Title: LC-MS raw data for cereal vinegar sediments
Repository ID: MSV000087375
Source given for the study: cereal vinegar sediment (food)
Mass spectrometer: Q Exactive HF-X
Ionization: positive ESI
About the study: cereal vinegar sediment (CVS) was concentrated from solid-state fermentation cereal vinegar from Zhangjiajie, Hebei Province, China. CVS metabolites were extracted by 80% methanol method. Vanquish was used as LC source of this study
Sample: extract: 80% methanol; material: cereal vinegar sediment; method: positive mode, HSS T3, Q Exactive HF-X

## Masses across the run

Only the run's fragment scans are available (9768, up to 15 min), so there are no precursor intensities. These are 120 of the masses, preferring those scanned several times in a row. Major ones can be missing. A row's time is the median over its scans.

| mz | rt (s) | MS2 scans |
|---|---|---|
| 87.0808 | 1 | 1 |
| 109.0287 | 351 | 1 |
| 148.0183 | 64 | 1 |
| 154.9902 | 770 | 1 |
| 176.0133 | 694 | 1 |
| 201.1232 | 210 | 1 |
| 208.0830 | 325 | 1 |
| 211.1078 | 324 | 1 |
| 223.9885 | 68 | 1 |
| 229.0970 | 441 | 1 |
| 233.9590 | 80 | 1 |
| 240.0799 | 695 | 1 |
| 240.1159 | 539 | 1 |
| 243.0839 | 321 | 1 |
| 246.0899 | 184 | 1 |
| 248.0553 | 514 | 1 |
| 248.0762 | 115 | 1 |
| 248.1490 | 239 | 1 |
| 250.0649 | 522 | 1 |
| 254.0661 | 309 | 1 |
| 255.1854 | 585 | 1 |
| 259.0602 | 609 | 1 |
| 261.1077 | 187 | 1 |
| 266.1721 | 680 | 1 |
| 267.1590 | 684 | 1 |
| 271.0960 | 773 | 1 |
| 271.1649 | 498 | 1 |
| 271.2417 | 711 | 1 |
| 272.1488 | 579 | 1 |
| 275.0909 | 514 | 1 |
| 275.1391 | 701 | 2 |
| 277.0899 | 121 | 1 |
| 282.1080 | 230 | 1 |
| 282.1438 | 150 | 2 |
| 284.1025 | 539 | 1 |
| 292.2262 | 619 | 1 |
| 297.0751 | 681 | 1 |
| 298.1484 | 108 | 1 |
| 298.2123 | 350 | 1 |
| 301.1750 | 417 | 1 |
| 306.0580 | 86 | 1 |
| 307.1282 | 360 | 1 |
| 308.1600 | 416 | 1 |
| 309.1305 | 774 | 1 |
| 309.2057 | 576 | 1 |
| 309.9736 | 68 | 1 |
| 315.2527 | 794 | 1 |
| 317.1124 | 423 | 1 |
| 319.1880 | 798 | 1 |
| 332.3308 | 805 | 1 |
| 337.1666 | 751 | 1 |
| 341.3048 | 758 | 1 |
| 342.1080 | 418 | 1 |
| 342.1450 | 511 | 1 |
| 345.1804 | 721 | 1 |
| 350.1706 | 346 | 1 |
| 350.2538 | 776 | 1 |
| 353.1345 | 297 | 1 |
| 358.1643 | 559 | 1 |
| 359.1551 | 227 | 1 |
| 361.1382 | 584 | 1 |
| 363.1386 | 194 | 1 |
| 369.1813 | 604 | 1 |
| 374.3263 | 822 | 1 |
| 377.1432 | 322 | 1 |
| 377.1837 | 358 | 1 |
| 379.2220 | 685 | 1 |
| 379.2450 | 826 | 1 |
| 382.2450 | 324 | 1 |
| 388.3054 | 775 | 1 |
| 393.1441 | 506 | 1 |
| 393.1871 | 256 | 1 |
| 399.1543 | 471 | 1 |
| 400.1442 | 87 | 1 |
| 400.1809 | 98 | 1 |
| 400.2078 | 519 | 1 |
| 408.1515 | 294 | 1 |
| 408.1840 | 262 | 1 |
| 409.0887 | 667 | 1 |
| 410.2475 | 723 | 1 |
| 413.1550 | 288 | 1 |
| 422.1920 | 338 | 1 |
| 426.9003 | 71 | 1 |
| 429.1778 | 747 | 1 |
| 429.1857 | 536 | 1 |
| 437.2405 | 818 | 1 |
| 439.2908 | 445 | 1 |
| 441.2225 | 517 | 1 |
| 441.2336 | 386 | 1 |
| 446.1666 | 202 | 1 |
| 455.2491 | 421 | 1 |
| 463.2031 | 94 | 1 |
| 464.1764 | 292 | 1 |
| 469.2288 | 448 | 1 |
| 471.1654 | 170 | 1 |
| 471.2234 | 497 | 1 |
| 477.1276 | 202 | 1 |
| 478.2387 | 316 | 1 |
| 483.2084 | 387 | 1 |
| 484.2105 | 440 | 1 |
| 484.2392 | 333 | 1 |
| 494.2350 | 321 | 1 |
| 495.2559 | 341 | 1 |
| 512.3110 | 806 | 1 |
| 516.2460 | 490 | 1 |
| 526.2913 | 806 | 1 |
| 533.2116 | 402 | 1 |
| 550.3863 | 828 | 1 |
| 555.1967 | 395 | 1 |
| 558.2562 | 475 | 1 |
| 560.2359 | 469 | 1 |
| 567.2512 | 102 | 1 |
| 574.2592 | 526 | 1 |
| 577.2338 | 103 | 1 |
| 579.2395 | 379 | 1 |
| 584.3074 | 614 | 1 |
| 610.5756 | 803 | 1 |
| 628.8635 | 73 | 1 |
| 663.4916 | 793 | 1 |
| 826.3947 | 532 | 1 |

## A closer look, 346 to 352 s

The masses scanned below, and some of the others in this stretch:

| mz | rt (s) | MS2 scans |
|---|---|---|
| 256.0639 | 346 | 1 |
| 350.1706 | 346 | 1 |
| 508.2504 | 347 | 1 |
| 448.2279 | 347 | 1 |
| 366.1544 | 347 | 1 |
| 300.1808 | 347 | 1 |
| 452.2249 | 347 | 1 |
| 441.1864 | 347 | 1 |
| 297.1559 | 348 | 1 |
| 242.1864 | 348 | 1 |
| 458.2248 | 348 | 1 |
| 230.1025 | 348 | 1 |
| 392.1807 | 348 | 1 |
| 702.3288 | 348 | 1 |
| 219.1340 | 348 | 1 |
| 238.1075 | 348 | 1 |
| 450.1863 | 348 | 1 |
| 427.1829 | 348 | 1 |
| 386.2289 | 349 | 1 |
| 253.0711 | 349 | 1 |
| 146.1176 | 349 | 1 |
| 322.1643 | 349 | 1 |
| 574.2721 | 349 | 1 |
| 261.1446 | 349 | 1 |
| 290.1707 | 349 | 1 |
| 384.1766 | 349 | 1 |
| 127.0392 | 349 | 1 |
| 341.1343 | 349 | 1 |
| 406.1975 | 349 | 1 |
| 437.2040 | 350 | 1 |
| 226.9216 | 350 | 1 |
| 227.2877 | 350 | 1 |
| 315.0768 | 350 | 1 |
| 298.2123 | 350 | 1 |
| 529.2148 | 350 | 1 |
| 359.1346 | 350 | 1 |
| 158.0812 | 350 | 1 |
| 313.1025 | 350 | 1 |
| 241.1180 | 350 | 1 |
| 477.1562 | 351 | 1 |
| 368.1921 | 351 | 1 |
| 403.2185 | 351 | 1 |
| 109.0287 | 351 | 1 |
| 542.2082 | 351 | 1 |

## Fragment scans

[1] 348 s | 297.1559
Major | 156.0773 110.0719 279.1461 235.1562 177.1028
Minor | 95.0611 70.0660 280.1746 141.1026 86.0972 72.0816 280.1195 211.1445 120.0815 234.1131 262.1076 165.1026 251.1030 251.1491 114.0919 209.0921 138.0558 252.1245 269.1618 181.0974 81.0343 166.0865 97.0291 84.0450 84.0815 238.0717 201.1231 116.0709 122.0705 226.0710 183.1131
Losses from the precursor: H2O to 279.1461. Ranked ion formulas (unconfirmed): C13H21N4O4+, score 0.80. If right, neutral C13H20N4O4, [M+H]+. Under C13H21N4O4+: assigned ions: 279.1461 C13H19N4O3+, 251.1030 C12H15N2O4+, 235.1562 C12H19N4O+, 211.1445 C11H19N2O2+, 209.0921 C10H13N2O3+, 177.1028 C10H13N2O+, 165.1026 C9H13N2O+, 156.0773 C6H10N3O2+, 141.1026 C7H13N2O+, 120.0815 C8H10N+, 114.0919 C6H12NO+, 110.0719 C5H8N3+, 95.0611 C5H7N2+, 86.0972 C5H12N+, 72.0816 C4H10N+, 70.0660 C4H8N+. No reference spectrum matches. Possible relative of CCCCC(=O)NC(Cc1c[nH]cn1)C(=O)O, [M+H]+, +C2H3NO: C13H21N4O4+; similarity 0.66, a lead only.

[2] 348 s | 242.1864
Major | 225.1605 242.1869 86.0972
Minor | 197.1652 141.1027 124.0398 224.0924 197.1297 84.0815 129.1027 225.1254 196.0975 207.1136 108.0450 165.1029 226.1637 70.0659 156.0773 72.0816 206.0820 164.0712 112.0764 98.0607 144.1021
Best ion formula, uncertain: C12H24N3O2+.
Fragment ions:
- 242.1869 precursor
- 225.1605 C12H21N2O2+ (NH3 lost)
- 197.1652 C11H21N2O+ (CH3NO lost)
- 197.1297 C10H17N2O2+ (C2H7N lost)
- 141.1027 C7H13N2O+
- 129.1027 C6H13N2O+
- 124.0398 C6H6NO2+
- 86.0972 C5H12N+
- 84.0815 C5H10N+

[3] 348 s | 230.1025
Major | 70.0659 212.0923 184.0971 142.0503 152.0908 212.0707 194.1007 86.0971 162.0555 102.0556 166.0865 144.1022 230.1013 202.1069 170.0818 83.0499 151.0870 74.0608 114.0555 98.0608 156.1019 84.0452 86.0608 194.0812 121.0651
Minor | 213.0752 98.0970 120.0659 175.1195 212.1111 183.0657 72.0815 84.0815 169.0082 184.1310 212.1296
Likely formula C10H15NO5 ([M+H]+, ion C10H16NO5+).
Fragment ions:
- 230.1013 precursor
- 212.0923 C10H14NO4+ (H2O lost)
- 194.0812 C10H12NO3+ (2 H2O lost)
- 184.0971 C9H14NO3+ (CH2O2 lost)
- 183.0657 C9H11O4+ (CH5NO lost)
- 170.0818 C8H12NO3+ (C2H4O2 lost)
- 166.0865 C9H12NO2+ (CH2O2 + H2O lost)
- 162.0555 C9H8NO2+
- 156.1019 C8H14NO2+ (C2H2O3 lost)
- 144.1022 C7H14NO2+ (C3H2O3 lost)
- 142.0503 C6H8NO3+ (C4H8O2 lost)
- 121.0651 C8H9O+
- 120.0659 C4H10NO3+
- 114.0555 C5H8NO2+
- 102.0556 C4H8NO2+
- 98.0970 C6H12N+
- 98.0608 C5H8NO+
- 86.0971 C5H12N+
- 86.0608 C4H8NO+
- 84.0815 C5H10N+
- 84.0452 C4H6NO+
- 83.0499 C5H7O+
- 74.0608 C3H8NO+
- 72.0815 C4H10N+
- 70.0659 C4H8N+

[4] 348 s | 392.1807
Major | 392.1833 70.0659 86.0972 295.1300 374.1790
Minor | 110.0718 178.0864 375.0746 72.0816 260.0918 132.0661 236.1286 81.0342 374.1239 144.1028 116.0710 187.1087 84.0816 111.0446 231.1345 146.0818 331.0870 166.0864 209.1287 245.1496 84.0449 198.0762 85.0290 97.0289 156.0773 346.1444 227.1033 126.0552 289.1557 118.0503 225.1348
By mass alone: 156.0773 C6H10N3O2+, 146.0818 C6H12NO3+, 144.1028 C7H14NO2+, 132.0661 C5H10NO3+, 126.0552 C6H8NO2+, 118.0503 C4H8NO3+, 116.0710 C5H10NO2+, 111.0446 C6H7O2+, 110.0718 C5H8N3+, 97.0289 C5H5O2+, 86.0972 C5H12N+, 85.0290 C4H5O2+, 84.0816 C5H10N+, 84.0449 C4H6NO+, 81.0342 C5H5O+, 72.0816 C4H10N+, 70.0659 C4H8N+. Possible markers: 110.0718 (histidine immonium), 86.0972 (leucine or isoleucine immonium), 84.0816 (lysine or pipecolate immonium). No confident formula. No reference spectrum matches.

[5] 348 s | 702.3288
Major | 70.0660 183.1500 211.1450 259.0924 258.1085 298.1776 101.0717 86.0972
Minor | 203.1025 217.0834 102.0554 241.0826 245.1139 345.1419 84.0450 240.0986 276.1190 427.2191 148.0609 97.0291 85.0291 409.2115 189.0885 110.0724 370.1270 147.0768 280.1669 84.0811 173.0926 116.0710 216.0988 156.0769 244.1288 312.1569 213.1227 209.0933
By mass alone: 173.0926 C7H13N2O3+, 148.0609 C5H10NO4+, 147.0768 C5H11N2O3+, 116.0710 C5H10NO2+, 102.0554 C4H8NO2+, 101.0717 C4H9N2O+, 97.0291 C5H5O2+, 86.0972 C5H12N+, 85.0291 C4H5O2+, 84.0811 C5H10N+, 84.0450 C4H6NO+, 70.0660 C4H8N+. Possible markers: 86.0972 (leucine or isoleucine immonium), 84.0450 (glutamate or glutamine fragment), 70.0660 (proline immonium). Ranked ion formulas (unconfirmed): C36H47F3N5O4S+, score 0.42. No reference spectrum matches.

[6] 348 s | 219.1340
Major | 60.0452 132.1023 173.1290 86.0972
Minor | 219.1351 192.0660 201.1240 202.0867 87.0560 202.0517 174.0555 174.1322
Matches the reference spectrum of Serylleucine. Formula C9H18N2O4, ion [M+H]+, structure CC(C)CC(NC(=O)C(N)CO)C(=O)O. Isomers are not excluded. Compound class: Organic acids and derivatives > Carboxylic acids and derivatives.
Fragment ions:
- 219.1351 precursor
- 201.1240 C9H17N2O3+ (H2O lost)
- 173.1290 C8H17N2O2+ (CH2O2 lost)
- 132.1023 C6H14NO2+ (C3H5NO2 lost)
- 87.0560 C3H7N2O+
- 86.0972 C5H12N+
- 60.0452 C2H6NO+

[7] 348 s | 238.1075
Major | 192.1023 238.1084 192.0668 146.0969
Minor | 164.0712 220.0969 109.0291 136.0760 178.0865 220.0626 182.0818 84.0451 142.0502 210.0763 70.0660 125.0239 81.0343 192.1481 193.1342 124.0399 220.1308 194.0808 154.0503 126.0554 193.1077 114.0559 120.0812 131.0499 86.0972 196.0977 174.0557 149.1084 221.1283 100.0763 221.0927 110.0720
Ion formula C12H16NO4+; adduct and structure open.
Fragment ions:
- 238.1084 precursor
- 220.0969 C12H14NO3+ (H2O lost)
- 210.0763 C10H12NO4+ (C2H4 lost)
- 192.1023 C11H14NO2+ (CH2O2 lost)
- 192.0668 C10H10NO3+ (C2H6O lost)
- 182.0818 C9H12NO3+ (C3H4O lost)
- 178.0865 C10H12NO2+ (C2H4O2 lost)
- 164.0712 C9H10NO2+ (C3H6O2 lost)
- 146.0969 C10H12N+ (C2H4O4 lost)
- 142.0502 C6H8NO3+ (C6H8O lost)
- 136.0760 C8H10NO+
- 125.0239 C6H5O3+
- 109.0291 C6H5O2+
- 84.0451 C4H6NO+
- 81.0343 C5H5O+
- 70.0660 C4H8N+

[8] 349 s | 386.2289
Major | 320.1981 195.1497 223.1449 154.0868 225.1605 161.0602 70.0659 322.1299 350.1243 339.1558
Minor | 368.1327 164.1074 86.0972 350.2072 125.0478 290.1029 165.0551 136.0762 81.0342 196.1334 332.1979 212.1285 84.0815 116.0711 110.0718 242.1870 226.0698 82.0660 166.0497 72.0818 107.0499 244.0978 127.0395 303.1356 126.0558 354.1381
Losses from the precursor: 3 H2O to 332.1979. By mass alone: 164.1074 C10H14NO+, 154.0868 C8H12NO2+, 136.0762 C8H10NO+, 127.0395 C6H7O3+, 126.0558 C6H8NO2+, 116.0711 C5H10NO2+, 110.0718 C5H8N3+, 107.0499 C7H7O+, 86.0972 C5H12N+, 84.0815 C5H10N+, 82.0660 C5H8N+, 81.0342 C5H5O+, 70.0659 C4H8N+. Possible markers: 86.0972 (leucine or isoleucine immonium), 70.0659 (proline immonium). No confident formula. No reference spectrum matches.

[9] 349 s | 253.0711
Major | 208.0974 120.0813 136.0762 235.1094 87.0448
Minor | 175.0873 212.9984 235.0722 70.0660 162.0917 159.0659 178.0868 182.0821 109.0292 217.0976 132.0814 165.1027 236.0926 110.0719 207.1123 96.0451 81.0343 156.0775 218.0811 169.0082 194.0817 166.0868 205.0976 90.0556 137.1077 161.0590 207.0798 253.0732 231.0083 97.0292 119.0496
By mass alone: 159.0659 C7H11O4+, 156.0775 C6H10N3O2+, 132.0814 C9H10N+, 110.0719 C5H8N3+, 109.0292 C6H5O2+, 96.0451 C5H6NO+, 87.0448 C4H7O2+, 81.0343 C5H5O+. No confident formula. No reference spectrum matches.

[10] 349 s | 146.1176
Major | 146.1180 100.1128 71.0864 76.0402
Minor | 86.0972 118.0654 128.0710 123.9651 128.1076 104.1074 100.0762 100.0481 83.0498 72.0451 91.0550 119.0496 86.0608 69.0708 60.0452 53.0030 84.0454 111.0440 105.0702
Ion formula C7H16NO2+; adduct and structure open. Class: Carboxylic acids and derivatives.
Fragment ions:
- 146.1180 precursor
- 128.1076 C7H14NO+ (H2O lost)
- 104.1074 C5H14NO+ (C2H2O lost)
- 100.1128 C6H14N+ (CH2O2 lost)
- 100.0762 C5H10NO+ (C2H6O lost)
- 86.0972 C5H12N+ (C2H4O2 lost)
- 76.0402 C2H6NO2+ (C5H10 lost)
- 71.0864 C5H11+ (C2H5NO2 lost)

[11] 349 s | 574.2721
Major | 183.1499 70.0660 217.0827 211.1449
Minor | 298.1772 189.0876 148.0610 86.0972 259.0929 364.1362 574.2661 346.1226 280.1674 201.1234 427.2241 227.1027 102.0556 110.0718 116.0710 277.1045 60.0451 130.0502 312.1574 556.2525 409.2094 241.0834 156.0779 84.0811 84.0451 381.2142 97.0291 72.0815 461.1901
Likely formula C24H39N5O11 ([M+H]+, ion C24H40N5O11+). Class: Polypeptides.
Fragment ions:
- 364.1362 C13H22N3O9+
- 346.1226 C8H20N5O10+
- 298.1772 C14H24N3O4+
- 280.1674 C14H22N3O3+
- 259.0929 C10H15N2O6+
- 217.0827 C8H13N2O5+
- 211.1449 C11H19N2O2+
- 201.1234 C9H17N2O3+
- 189.0876 C7H13N2O4+
- 183.1499 C10H19N2O+
- 148.0610 C5H10NO4+
- 110.0718 C5H8N3+
- 102.0556 C4H8NO2+
- 86.0972 C5H12N+
- 70.0660 C4H8N+

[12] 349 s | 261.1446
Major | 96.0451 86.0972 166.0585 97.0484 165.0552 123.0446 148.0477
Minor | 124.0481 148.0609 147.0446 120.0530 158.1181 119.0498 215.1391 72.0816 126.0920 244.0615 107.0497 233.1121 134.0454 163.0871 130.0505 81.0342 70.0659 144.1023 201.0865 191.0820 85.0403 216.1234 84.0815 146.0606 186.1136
Likely formula C11H20N2O5 ([M+H]+, ion C11H21N2O5+). Class: Carboxylic acids and derivatives.
Fragment ions:
- 215.1391 C10H19N2O3+ (CH2O2 lost)
- 165.0552 C9H9O3+
- 158.1181 C8H16NO2+
- 148.0609 C5H10NO4+
- 147.0446 C9H7O2+
- 126.0920 C7H12NO+
- 123.0446 C7H7O2+
- 119.0498 C8H7O+
- 107.0497 C7H7O+
- 96.0451 C5H6NO+
- 86.0972 C5H12N+
- 72.0816 C4H10N+

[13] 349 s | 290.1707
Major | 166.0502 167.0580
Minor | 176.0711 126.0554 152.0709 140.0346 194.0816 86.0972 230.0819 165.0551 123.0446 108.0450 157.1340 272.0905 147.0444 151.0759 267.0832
Ion formula C12H24N3O5+; adduct and structure open. A better scan would help confirm this. Much of the strong signal is not assigned to this ion.

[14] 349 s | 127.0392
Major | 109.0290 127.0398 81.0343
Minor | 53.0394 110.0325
Ion formula C6H7O3+; adduct and structure open.
Fragment ions:
- 127.0398 precursor
- 109.0290 C6H5O2+ (H2O lost)
- 81.0343 C5H5O+ (CH2O2 lost)
- 53.0394 C4H5+ (C2H2O3 lost)

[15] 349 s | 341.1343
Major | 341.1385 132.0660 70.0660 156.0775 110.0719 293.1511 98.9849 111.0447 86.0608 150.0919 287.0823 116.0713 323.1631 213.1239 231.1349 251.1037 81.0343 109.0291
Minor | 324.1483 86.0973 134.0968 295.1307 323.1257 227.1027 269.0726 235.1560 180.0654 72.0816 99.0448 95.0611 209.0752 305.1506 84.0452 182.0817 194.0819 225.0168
Losses from the precursor: H2O to 323.1257, CH2O2 to 295.1307. By mass alone: 156.0775 C6H10N3O2+, 150.0919 C9H12NO+, 134.0968 C9H12N+, 132.0660 C5H10NO3+, 116.0713 C5H10NO2+, 111.0447 C6H7O2+, 110.0719 C5H8N3+, 109.0291 C6H5O2+, 99.0448 C5H7O2+, 95.0611 C5H7N2+, 86.0973 C5H12N+, 86.0608 C4H8NO+, 84.0452 C4H6NO+, 81.0343 C5H5O+. Possible markers: 110.0719 (histidine immonium), 86.0973 (leucine or isoleucine immonium), 84.0452 (glutamate or glutamine fragment). No confident formula. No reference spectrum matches.

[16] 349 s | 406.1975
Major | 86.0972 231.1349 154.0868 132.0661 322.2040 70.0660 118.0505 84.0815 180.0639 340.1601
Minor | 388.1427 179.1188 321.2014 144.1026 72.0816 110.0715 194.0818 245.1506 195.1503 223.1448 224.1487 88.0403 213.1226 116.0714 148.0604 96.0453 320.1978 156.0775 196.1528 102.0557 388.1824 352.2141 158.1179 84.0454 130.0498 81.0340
Losses from the precursor: C3H2O3 to 320.1978. By mass alone: 158.1179 C8H16NO2+, 156.0775 C6H10N3O2+, 154.0868 C8H12NO2+, 144.1026 C7H14NO2+, 132.0661 C5H10NO3+, 118.0505 C4H8NO3+, 116.0714 C5H10NO2+, 110.0715 C5H8N3+, 102.0557 C4H8NO2+, 96.0453 C5H6NO+, 86.0972 C5H12N+, 84.0815 C5H10N+, 81.0340 C5H5O+, 72.0816 C4H10N+. Possible markers: 110.0715 (histidine immonium), 86.0972 (leucine or isoleucine immonium), 84.0815 (lysine or pipecolate immonium). No confident formula. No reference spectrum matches.

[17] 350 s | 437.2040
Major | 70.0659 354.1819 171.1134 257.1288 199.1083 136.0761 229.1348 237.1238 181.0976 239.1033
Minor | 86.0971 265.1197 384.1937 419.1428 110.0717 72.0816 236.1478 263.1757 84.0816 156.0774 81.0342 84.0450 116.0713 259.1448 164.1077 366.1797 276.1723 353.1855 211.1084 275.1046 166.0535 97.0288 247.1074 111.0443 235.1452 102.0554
By mass alone: 171.1134 C8H15N2O2+, 164.1077 C10H14NO+, 156.0774 C6H10N3O2+, 136.0761 C8H10NO+, 116.0713 C5H10NO2+, 110.0717 C5H8N3+, 86.0971 C5H12N+, 84.0816 C5H10N+, 84.0450 C4H6NO+, 81.0342 C5H5O+, 70.0659 C4H8N+. Possible markers: 136.0761 (tyrosine immonium), 86.0971 (leucine or isoleucine immonium), 70.0659 (proline immonium). No confident formula. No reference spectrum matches.

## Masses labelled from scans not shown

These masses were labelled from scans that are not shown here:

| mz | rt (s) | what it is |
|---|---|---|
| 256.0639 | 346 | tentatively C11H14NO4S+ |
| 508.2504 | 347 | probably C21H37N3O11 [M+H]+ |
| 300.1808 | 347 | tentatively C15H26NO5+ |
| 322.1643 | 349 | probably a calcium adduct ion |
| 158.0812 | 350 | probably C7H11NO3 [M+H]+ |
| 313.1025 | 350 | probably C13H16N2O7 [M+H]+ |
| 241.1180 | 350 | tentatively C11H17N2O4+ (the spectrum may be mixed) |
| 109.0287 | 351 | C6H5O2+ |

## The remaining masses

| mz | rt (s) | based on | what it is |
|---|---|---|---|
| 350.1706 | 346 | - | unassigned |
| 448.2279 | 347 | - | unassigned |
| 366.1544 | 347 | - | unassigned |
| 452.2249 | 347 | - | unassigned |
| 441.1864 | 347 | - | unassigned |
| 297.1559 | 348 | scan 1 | unassigned |
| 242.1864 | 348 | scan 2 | tentatively C12H24N3O2+ |
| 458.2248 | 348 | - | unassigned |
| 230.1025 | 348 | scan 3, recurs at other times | probably C10H15NO5 [M+H]+ (perhaps background, or a peak's tail) |
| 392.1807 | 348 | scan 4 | unassigned |
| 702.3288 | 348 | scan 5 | unassigned |
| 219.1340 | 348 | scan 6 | putatively Serylleucine or an isomer, C9H18N2O4 [M+H]+ |
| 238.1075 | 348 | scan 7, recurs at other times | C12H16NO4+ (perhaps background, or a peak's tail) |
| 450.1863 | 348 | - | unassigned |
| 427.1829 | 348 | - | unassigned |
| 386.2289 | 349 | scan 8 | unassigned |
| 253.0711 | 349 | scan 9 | unassigned |
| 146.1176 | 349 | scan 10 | C7H16NO2+ |
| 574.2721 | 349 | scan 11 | probably C24H39N5O11 [M+H]+ |
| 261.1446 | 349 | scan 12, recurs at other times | probably C11H20N2O5 [M+H]+ (perhaps background, or a peak's tail) |
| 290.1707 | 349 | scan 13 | probably C12H24N3O5+ (the spectrum may be mixed) |
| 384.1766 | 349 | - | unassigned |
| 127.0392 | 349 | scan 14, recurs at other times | C6H7O3+ (perhaps background, or a peak's tail) |
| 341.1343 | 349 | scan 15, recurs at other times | unassigned (perhaps background, or a peak's tail) |
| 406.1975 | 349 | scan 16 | unassigned |
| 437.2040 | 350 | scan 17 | unassigned |
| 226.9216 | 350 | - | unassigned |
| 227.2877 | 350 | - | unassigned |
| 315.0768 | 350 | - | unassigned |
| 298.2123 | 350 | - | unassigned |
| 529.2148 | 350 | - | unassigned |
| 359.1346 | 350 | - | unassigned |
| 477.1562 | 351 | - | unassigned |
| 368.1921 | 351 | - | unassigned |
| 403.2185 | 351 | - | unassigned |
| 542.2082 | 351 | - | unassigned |